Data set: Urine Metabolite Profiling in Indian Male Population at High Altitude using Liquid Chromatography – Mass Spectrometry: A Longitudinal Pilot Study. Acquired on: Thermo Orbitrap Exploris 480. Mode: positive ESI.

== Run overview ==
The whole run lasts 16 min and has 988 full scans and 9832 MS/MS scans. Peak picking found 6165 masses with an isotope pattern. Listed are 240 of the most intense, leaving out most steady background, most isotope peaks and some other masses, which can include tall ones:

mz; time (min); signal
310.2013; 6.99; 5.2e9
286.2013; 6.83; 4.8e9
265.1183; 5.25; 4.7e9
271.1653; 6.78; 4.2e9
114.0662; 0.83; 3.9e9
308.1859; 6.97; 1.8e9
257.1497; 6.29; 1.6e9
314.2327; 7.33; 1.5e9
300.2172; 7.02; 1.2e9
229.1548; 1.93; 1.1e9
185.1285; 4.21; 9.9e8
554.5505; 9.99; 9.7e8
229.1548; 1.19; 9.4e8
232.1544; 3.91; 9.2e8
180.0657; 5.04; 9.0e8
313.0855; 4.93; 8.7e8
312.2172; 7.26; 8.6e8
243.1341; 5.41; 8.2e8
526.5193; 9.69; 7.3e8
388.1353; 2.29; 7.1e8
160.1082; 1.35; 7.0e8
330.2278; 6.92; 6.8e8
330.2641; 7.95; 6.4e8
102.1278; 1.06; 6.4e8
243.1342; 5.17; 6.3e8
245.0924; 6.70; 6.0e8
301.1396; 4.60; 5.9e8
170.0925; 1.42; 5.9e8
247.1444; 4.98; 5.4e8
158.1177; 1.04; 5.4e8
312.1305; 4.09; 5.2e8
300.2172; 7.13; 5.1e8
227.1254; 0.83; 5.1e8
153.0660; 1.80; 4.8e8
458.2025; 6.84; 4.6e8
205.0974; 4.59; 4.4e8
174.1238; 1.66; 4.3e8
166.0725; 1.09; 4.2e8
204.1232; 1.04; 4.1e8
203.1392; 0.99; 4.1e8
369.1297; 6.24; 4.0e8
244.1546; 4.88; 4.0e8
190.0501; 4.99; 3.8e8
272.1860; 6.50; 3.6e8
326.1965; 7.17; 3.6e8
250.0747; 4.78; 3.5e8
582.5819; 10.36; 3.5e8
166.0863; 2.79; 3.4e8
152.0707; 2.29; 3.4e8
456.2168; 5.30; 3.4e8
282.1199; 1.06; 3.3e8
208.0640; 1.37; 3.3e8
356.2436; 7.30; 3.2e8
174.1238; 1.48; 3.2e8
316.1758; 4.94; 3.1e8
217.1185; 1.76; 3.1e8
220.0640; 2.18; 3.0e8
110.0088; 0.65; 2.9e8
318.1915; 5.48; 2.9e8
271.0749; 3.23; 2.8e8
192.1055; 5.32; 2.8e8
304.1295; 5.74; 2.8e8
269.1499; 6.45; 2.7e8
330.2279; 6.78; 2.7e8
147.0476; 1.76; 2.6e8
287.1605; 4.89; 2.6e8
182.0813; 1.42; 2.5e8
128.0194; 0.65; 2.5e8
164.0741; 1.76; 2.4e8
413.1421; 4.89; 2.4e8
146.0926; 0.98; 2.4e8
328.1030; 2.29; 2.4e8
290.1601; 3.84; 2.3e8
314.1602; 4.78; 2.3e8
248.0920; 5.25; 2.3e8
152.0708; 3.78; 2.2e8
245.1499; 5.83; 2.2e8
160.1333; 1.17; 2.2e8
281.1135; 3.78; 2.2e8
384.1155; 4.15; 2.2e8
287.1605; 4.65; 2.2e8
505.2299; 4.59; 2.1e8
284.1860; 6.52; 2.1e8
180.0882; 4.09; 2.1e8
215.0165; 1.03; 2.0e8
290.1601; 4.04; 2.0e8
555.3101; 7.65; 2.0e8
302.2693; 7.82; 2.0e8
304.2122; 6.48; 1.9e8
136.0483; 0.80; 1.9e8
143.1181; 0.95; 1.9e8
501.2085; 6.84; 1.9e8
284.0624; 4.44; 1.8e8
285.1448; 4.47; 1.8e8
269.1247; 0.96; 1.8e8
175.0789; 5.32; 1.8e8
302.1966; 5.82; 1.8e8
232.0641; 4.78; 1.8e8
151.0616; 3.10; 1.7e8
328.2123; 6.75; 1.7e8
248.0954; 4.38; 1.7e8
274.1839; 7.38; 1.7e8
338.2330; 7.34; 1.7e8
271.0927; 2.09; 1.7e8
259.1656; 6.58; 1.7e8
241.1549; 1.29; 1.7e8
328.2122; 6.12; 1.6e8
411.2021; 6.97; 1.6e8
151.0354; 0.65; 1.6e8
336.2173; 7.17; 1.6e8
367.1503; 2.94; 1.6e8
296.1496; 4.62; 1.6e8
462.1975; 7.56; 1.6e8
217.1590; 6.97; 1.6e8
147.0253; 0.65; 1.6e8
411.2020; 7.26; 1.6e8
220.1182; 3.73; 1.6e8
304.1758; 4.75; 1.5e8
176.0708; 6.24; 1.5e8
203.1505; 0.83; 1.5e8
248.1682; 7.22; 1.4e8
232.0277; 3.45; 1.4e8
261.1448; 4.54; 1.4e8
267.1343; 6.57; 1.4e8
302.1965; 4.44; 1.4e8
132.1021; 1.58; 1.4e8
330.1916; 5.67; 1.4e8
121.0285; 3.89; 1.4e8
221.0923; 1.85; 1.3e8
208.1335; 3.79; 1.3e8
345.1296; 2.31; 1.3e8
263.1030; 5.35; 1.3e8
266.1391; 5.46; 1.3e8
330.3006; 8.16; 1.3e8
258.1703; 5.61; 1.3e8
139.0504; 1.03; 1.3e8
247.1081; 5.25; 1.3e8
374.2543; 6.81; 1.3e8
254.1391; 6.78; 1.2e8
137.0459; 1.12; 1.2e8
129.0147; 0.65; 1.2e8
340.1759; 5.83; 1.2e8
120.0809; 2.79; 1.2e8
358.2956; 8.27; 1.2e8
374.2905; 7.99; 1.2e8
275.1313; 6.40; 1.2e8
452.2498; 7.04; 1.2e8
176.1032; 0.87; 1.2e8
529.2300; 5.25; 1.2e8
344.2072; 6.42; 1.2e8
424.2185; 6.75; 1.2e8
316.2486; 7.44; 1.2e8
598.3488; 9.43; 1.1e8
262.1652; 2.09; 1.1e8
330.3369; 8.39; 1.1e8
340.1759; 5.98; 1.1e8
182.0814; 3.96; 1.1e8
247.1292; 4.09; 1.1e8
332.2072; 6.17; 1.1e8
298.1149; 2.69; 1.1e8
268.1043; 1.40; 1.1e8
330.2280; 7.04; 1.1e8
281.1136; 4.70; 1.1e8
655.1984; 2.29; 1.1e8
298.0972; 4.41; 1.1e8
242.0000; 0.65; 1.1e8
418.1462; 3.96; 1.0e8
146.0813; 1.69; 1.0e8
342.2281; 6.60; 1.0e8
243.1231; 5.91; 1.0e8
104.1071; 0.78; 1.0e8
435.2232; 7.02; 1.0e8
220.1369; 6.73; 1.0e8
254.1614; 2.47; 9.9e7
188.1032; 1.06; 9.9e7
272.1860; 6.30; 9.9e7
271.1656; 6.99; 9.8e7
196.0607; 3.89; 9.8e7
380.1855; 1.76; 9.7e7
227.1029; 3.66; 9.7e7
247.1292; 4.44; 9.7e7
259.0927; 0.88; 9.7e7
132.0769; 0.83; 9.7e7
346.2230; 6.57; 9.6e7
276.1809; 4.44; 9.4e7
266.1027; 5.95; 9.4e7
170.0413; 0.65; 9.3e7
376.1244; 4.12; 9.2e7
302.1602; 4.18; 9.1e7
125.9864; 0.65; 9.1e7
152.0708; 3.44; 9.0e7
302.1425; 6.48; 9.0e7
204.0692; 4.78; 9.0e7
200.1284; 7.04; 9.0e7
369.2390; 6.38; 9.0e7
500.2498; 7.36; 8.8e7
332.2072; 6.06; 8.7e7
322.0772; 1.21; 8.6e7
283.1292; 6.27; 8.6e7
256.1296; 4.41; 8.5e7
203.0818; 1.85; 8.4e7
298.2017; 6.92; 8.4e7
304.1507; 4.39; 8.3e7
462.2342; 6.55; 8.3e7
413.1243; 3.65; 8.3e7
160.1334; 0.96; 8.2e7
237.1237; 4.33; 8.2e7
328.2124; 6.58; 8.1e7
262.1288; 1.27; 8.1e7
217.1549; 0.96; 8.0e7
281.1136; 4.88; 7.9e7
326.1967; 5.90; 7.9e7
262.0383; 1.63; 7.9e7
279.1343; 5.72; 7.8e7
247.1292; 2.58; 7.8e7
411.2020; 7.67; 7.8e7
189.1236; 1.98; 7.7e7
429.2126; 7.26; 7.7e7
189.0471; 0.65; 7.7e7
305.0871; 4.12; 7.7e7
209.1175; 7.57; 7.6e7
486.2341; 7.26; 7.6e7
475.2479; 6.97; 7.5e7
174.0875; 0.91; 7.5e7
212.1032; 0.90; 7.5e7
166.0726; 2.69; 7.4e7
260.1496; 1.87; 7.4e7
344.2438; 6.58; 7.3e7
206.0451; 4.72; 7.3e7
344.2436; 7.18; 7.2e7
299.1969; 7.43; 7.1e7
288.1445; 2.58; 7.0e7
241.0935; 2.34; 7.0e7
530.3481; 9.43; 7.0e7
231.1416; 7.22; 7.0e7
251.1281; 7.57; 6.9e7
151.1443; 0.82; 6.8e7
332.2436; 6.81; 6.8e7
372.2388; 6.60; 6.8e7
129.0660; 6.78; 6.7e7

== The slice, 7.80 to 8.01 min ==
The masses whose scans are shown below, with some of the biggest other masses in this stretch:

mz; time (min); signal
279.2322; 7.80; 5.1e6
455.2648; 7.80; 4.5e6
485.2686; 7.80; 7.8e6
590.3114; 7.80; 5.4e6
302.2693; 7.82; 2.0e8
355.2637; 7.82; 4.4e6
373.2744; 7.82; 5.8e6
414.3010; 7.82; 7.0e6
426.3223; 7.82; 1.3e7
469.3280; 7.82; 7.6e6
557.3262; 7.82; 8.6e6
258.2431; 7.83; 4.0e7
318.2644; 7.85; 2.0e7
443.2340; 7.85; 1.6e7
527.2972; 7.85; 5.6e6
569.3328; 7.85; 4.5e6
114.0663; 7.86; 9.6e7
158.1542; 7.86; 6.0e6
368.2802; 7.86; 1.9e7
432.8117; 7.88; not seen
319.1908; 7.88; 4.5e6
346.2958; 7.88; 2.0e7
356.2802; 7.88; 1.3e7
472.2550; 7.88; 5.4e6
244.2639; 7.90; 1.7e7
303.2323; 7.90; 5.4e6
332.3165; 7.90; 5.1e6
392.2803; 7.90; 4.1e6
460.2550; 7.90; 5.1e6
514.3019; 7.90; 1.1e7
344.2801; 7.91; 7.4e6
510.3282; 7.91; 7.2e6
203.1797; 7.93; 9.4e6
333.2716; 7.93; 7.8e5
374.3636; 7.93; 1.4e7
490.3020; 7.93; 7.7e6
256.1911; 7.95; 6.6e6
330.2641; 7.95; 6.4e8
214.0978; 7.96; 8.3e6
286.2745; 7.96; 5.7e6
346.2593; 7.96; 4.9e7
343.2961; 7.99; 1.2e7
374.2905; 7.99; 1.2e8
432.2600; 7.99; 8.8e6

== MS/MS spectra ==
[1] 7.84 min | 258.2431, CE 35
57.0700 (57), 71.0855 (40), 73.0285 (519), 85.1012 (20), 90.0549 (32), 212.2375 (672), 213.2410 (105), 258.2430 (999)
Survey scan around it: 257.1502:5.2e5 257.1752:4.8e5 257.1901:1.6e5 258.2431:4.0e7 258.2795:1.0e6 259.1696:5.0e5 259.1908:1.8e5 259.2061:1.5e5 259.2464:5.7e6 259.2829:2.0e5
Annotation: Ion C15H32NO2+, likely [M+H]+ of C15H31NO2; structure open. Confidence 0.84.
Peaks: 57.0700 C4H9+; 71.0855 C5H11+; 73.0285 C3H5O2+; 90.0549 C3H8NO2+; 212.2375 C14H30N+; 258.2430 C15H32NO2+ (precursor)

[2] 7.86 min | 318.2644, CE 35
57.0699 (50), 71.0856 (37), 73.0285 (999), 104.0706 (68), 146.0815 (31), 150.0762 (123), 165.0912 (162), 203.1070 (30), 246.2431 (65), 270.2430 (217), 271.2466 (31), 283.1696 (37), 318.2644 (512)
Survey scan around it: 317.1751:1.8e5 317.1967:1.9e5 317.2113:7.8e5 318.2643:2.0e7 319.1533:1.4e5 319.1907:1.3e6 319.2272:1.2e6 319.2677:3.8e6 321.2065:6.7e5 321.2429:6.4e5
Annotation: Ion formula probably C17H36NO4+. Confidence 0.88.
Peaks: 57.0699 C4H9+; 73.0285 C3H5O2+; 104.0706 C4H10NO2+; 150.0762 C5H12NO4+; 165.0912 C10H13O2+; 246.2431 C14H32NO2+; 270.2430 C16H32NO2+; 318.2644 C17H36NO4+ (precursor)

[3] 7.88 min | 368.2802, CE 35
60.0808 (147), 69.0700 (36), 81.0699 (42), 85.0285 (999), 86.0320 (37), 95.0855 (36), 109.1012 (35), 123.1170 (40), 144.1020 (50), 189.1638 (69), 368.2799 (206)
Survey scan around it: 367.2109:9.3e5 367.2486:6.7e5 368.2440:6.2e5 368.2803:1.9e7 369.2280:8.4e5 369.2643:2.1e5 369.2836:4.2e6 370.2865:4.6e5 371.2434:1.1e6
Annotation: acylcarnitine; CAR 14:2; C21H37NO4; [M+H]+.
Peaks: 60.0808 C3H10N+; 81.0699 C6H9+; 85.0285 C4H5O2+; 123.1170 C9H15+; 144.1020 C7H14NO2+; 189.1638 C14H21+; 368.2799 C21H38NO4+ (precursor)

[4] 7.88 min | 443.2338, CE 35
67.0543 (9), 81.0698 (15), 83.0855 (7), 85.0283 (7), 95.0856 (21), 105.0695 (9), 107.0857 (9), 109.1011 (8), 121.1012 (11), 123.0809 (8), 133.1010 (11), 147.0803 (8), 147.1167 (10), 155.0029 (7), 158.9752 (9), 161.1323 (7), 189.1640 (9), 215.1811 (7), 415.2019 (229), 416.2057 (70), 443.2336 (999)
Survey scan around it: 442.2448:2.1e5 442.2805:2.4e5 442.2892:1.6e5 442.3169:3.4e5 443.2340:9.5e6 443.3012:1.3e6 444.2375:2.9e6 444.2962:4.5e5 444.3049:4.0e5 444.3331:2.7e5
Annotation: The ion is C28H31N2O3+. Confidence 0.94.
Peaks: 81.0698 C6H9+; 95.0856 C7H11+; 121.1012 C9H13+; 133.1010 C10H13+; 147.1167 C11H15+; 415.2019 C26H27N2O3+; 443.2336 C28H31N2O3+ (precursor)

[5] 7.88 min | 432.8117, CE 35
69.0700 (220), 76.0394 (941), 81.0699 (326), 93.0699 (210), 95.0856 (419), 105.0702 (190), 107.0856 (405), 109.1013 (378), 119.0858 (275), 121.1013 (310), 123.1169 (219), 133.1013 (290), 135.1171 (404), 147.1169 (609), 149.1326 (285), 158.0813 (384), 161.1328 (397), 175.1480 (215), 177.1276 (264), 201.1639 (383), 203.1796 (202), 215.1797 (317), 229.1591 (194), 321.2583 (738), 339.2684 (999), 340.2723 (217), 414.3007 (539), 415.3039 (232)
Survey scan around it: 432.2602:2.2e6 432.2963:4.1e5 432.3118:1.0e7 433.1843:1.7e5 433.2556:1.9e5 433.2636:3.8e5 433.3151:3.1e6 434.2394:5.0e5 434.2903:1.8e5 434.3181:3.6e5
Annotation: By mass alone: 161.1328 C12H17+, 158.0813 C7H12NO3+, 149.1326 C11H17+, 147.1169 C11H15+, 135.1171 C10H15+, 133.1013 C10H13+, 123.1169 C9H15+, 121.1013 C9H13+, 119.0858 C9H11+, 109.1013 C8H13+, 107.0856 C8H11+, 105.0702 C8H9+, 95.0856 C7H11+, 93.0699 C7H9+, 81.0699 C6H9+, 76.0394 C2H6NO2+, 69.0700 C5H9+. No formula scored well. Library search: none.

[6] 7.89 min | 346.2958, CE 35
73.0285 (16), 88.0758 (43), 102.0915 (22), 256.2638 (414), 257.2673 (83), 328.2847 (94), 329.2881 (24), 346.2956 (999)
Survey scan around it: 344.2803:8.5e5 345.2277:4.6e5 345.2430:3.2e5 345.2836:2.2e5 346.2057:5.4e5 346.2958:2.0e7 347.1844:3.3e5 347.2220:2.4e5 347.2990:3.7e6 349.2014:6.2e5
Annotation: Ion formula probably C19H40NO4+. Confidence 0.81.
Peaks: 88.0758 C4H10NO+; 102.0915 C5H12NO+; 256.2638 C16H34NO+; 328.2847 C19H38NO3+; 346.2956 C19H40NO4+ (precursor)

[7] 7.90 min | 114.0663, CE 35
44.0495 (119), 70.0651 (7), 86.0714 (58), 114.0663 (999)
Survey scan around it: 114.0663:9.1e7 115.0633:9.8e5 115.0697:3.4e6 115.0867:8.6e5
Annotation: Ion C4H8N3O+, likely [M+H]+ of C4H7N3O; structure open. Confidence 0.87.
Possible structures for C4H7N3O [M+H]+ (probability): Creatinine, CN1CC(=O)NC1=N: 30%; none of these: 70%
Peaks: 44.0495 C2H6N+; 86.0714 C3H8N3+; 114.0663 C4H8N3O+ (precursor)

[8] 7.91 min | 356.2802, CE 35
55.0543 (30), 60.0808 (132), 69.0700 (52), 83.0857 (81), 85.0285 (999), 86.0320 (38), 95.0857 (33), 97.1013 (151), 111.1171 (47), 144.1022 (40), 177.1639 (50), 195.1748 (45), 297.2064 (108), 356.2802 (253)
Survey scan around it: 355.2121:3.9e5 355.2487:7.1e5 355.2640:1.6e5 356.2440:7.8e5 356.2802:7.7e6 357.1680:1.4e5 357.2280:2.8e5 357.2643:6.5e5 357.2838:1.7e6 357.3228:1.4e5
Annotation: Lipid: CAR 13:1 (C20H37NO4, [M+H]+).
Peaks: 60.0808 C3H10N+; 69.0700 C5H9+; 83.0857 C6H11+; 85.0285 C4H5O2+; 97.1013 C7H13+; 111.1171 C8H15+; 177.1639 C13H21+; 195.1748 C13H23O+; 297.2064 C17H29O4+; 356.2802 C20H38NO4+ (precursor)

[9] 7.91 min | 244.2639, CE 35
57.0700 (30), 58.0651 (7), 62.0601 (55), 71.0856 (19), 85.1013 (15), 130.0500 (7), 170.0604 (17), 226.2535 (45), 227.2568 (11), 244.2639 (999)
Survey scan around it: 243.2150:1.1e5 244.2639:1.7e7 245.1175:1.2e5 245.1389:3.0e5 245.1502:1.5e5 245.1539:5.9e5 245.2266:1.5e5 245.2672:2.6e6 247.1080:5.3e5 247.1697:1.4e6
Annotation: Ion C15H34NO+, likely [M+H]+ of C15H33NO; structure open. Confidence 0.93.
Possible structures for C15H33NO [M+H]+ (probability): 2-(tridecan-2-ylamino)ethanol, CCCCCCCCCCCC(C)NCCO: 15%; none of these: 85%
Peaks: 57.0700 C4H9+; 58.0651 C3H8N+; 62.0601 C2H8NO+; 71.0856 C5H11+; 85.1013 C6H13+; 226.2535 C15H32N+; 244.2639 C15H34NO+ (precursor)

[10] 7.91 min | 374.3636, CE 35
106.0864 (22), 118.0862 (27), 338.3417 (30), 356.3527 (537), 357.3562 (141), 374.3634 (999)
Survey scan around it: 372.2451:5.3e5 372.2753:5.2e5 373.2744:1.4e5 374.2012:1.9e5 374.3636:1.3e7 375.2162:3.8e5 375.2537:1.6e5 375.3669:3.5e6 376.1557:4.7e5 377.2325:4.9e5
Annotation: [M+H]+ of C22H47NO3; a weak lead is 1-[bis(2-hydroxyethyl)amino]octadecan-2-ol, CCCCCCCCCCCCCCCCC(O)CN(CCO)CCO or something close to it. Confidence 0.66.
Peaks: 106.0864 C4H12NO2+; 118.0862 C5H12NO2+; 338.3417 C22H44NO+; 356.3527 C22H46NO2+; 374.3634 C22H48NO3+ (precursor)

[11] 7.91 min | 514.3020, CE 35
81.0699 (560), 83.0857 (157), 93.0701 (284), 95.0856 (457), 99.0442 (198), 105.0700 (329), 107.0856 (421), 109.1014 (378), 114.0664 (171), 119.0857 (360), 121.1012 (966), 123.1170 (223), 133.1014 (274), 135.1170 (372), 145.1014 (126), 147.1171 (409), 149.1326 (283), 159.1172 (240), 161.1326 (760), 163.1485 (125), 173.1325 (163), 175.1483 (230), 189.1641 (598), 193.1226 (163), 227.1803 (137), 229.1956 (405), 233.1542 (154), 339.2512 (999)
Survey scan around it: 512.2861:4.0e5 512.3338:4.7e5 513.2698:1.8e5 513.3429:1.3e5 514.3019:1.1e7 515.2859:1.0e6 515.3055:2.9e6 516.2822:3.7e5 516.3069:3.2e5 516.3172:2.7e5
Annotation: By mass alone: 173.1325 C13H17+, 163.1485 C12H19+, 161.1326 C12H17+, 159.1172 C12H15+, 149.1326 C11H17+, 147.1171 C11H15+, 145.1014 C11H13+, 135.1170 C10H15+, 133.1014 C10H13+, 123.1170 C9H15+, 121.1012 C9H13+, 119.0857 C9H11+, 114.0664 C4H8N3O+, 109.1014 C8H13+, 107.0856 C8H11+, 105.0700 C8H9+, 99.0442 C5H7O2+, 95.0856 C7H11+, 93.0701 C7H9+, 83.0857 C6H11+, 81.0699 C6H9+. No formula scored well. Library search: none.

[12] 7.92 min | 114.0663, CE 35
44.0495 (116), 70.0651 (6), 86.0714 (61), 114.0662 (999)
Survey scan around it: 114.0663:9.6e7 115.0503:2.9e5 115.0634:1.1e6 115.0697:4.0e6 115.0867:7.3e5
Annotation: Ion C4H8N3O+, likely [M+H]+ of C4H7N3O; structure open. Confidence 0.87.
Possible structures for C4H7N3O [M+H]+ (probability): Creatinine, CN1CC(=O)NC1=N: 30%; none of these: 70%
Peaks: 44.0495 C2H6N+; 86.0714 C3H8N3+; 114.0662 C4H8N3O+ (precursor)

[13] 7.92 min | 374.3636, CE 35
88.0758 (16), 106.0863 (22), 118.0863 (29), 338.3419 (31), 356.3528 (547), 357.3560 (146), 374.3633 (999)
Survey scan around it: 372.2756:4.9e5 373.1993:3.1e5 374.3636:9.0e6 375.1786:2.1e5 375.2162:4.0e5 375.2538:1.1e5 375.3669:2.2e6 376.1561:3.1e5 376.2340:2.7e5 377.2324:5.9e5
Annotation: [M+H]+ of C22H47NO3; a weak lead is 1-[bis(2-hydroxyethyl)amino]octadecan-2-ol, CCCCCCCCCCCCCCCCC(O)CN(CCO)CCO or something close to it. Confidence 0.66.
Peaks: 118.0863 C5H12NO2+; 338.3419 C22H44NO+; 356.3528 C22H46NO2+; 374.3633 C22H48NO3+ (precursor)

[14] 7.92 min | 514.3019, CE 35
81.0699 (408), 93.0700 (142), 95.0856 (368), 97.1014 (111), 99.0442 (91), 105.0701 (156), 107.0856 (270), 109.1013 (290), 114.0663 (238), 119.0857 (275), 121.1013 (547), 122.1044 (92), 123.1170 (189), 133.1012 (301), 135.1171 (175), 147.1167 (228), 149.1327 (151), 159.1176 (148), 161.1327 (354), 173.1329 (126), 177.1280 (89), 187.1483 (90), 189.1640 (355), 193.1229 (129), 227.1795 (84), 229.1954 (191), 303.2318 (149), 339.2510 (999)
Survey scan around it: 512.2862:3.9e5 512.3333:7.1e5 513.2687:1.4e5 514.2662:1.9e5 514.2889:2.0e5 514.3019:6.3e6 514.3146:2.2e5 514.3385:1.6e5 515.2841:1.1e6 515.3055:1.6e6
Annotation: By mass alone: 173.1329 C13H17+, 161.1327 C12H17+, 149.1327 C11H17+, 147.1167 C11H15+, 135.1171 C10H15+, 133.1012 C10H13+, 123.1170 C9H15+, 121.1013 C9H13+, 119.0857 C9H11+, 114.0663 C4H8N3O+, 109.1013 C8H13+, 107.0856 C8H11+, 105.0701 C8H9+, 99.0442 C5H7O2+, 97.1014 C7H13+, 95.0856 C7H11+, 93.0700 C7H9+, 81.0699 C6H9+. No formula scored well. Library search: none.

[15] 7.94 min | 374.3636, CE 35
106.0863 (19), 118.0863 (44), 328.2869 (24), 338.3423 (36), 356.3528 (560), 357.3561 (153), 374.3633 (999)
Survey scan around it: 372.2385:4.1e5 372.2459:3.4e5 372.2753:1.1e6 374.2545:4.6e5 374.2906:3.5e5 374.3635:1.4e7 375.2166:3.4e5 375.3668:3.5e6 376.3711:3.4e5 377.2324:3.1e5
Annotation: [M+H]+ of C22H47NO3; a weak lead is 1-[bis(2-hydroxyethyl)amino]octadecan-2-ol, CCCCCCCCCCCCCCCCC(O)CN(CCO)CCO or something close to it. Confidence 0.66.
Peaks: 118.0863 C5H12NO2+; 338.3423 C22H44NO+; 356.3528 C22H46NO2+; 374.3633 C22H48NO3+ (precursor)

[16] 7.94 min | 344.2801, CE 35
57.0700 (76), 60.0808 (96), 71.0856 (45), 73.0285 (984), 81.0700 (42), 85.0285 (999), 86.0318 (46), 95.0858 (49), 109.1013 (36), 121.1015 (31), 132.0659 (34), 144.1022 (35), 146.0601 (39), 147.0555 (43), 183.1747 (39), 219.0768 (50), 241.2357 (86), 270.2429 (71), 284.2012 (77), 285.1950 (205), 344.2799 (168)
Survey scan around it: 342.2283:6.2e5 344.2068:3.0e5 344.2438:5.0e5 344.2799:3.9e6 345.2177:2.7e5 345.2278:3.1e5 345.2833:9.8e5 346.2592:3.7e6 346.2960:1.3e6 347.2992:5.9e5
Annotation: The ion is C19H38NO4+. Confidence 0.95.
Peaks: 57.0700 C4H9+; 60.0808 C3H10N+; 71.0856 C5H11+; 73.0285 C3H5O2+; 81.0700 C6H9+; 85.0285 C4H5O2+; 95.0858 C7H11+; 270.2429 C16H32NO2+; 344.2799 C19H38NO4+ (precursor)

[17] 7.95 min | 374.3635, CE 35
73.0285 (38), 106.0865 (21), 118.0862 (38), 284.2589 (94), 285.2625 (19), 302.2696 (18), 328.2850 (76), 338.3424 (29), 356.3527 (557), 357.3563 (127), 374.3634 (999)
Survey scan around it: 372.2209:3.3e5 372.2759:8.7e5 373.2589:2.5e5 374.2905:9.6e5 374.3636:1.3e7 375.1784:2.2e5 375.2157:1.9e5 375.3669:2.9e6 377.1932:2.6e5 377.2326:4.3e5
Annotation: [M+H]+ of C22H47NO3; a weak lead is 1-[bis(2-hydroxyethyl)amino]octadecan-2-ol, CCCCCCCCCCCCCCCCC(O)CN(CCO)CCO or something close to it. Confidence 0.64.
Peaks: 73.0285 C3H5O2+; 118.0862 C5H12NO2+; 338.3424 C22H44NO+; 356.3527 C22H46NO2+; 374.3634 C22H48NO3+ (precursor)

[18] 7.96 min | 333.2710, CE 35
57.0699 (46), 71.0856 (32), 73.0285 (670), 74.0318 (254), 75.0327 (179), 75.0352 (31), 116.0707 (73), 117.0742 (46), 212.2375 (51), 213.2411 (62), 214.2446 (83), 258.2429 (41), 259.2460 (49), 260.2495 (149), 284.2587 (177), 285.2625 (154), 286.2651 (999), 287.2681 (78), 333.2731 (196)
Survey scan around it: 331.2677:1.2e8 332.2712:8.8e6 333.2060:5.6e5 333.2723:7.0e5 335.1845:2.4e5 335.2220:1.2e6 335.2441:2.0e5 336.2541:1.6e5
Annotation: By mass alone: 116.0707 C5H10NO2+, 73.0285 C3H5O2+. No formula scored well. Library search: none.

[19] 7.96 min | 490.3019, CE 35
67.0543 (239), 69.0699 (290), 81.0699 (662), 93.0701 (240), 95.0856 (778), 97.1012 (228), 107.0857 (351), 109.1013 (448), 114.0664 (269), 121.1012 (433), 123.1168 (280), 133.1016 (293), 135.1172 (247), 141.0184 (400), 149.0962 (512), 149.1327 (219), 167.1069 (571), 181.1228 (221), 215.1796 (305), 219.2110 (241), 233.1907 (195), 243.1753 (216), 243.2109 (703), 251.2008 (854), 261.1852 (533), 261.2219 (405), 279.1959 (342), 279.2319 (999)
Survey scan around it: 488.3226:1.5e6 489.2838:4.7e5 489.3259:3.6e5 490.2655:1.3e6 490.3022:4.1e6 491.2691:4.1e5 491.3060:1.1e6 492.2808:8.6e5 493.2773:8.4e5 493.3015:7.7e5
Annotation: Ion C24H44NO9+, likely [M+NH4]+ of C24H40O9; structure open. Confidence 0.95. Likely class: Fatty Acyls.
Peaks: 67.0543 C5H7+; 69.0699 C5H9+; 81.0699 C6H9+; 93.0701 C7H9+; 95.0856 C7H11+; 97.1012 C7H13+; 107.0857 C8H11+; 109.1013 C8H13+; 121.1012 C9H13+; 123.1168 C9H15+; 133.1016 C10H13+; 135.1172 C10H15+; 141.0184 C6H5O4+; 149.0962 C10H13O+; 149.1327 C11H17+; 167.1069 C10H15O2+; 181.1228 C11H17O2+; 215.1796 C16H23+; 219.2110 C16H27+; 233.1907 C16H25O+; 243.1753 C17H23O+; 243.2109 C18H27+; 251.2008 C16H27O2+; 261.1852 C17H25O2+; 261.2219 C18H29O+; 279.1959 C17H27O3+; 279.2319 C18H31O2+

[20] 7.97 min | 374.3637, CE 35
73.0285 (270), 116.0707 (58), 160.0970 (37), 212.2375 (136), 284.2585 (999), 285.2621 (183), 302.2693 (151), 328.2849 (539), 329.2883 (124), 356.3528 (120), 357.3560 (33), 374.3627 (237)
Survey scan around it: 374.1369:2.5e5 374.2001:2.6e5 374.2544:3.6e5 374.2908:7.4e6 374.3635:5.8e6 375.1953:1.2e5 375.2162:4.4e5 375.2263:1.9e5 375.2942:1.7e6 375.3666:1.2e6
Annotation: The ion is C22H48NO3+. A better scan would help confirm this. The spectrum may be mixed.

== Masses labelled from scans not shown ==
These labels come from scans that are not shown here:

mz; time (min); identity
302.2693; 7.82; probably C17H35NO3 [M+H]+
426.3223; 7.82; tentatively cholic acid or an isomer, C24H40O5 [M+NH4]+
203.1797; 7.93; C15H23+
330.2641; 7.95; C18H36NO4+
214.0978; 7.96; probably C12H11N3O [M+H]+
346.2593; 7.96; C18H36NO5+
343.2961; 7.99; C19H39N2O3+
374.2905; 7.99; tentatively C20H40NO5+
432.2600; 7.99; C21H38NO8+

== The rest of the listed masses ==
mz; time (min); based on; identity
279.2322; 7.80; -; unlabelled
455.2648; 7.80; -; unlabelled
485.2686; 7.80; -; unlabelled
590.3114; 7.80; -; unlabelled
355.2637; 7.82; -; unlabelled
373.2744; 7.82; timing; probably [M+H-2H2O]+ of the molecule that gives 426.3223 (tentatively cholic acid or an isomer)
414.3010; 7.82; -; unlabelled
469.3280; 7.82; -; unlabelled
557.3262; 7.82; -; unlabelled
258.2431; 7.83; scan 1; probably C15H31NO2 [M+H]+
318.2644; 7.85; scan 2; tentatively C17H36NO4+
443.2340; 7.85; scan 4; C28H31N2O3+
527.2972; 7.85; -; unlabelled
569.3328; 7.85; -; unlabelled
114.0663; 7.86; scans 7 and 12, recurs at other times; probably C4H7N3O [M+H]+ (perhaps background, or a peak's tail)
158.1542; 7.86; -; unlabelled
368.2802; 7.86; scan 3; CAR 14:2, C21H37NO4 [M+H]+
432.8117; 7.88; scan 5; unlabelled
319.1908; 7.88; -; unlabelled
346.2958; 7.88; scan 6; tentatively C19H40NO4+
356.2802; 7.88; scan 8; CAR 13:1, C20H37NO4 [M+H]+
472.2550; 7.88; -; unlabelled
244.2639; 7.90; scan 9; probably C15H33NO [M+H]+
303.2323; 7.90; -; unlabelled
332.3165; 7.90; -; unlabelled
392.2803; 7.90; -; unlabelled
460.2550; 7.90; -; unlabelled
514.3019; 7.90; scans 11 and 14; unlabelled
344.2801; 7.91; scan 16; C19H38NO4+
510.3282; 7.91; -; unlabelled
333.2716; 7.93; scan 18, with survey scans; probably an isotope peak of 330.2641
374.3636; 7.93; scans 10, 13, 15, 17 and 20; tentatively 1-[bis(2-hydroxyethyl)amino]octadecan-2-ol or an isomer, C22H47NO3 [M+H]+, usually a lab contaminant
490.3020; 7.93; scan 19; probably C24H40O9 [M+NH4]+
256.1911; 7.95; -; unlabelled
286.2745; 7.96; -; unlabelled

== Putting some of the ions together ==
- At 7.82 min, 2 masses probably come from one molecule, tentatively cholic acid or an isomer (C24H40O5): 426.3223 [M+NH4]+ and 373.2744 [M+H-2H2O]+.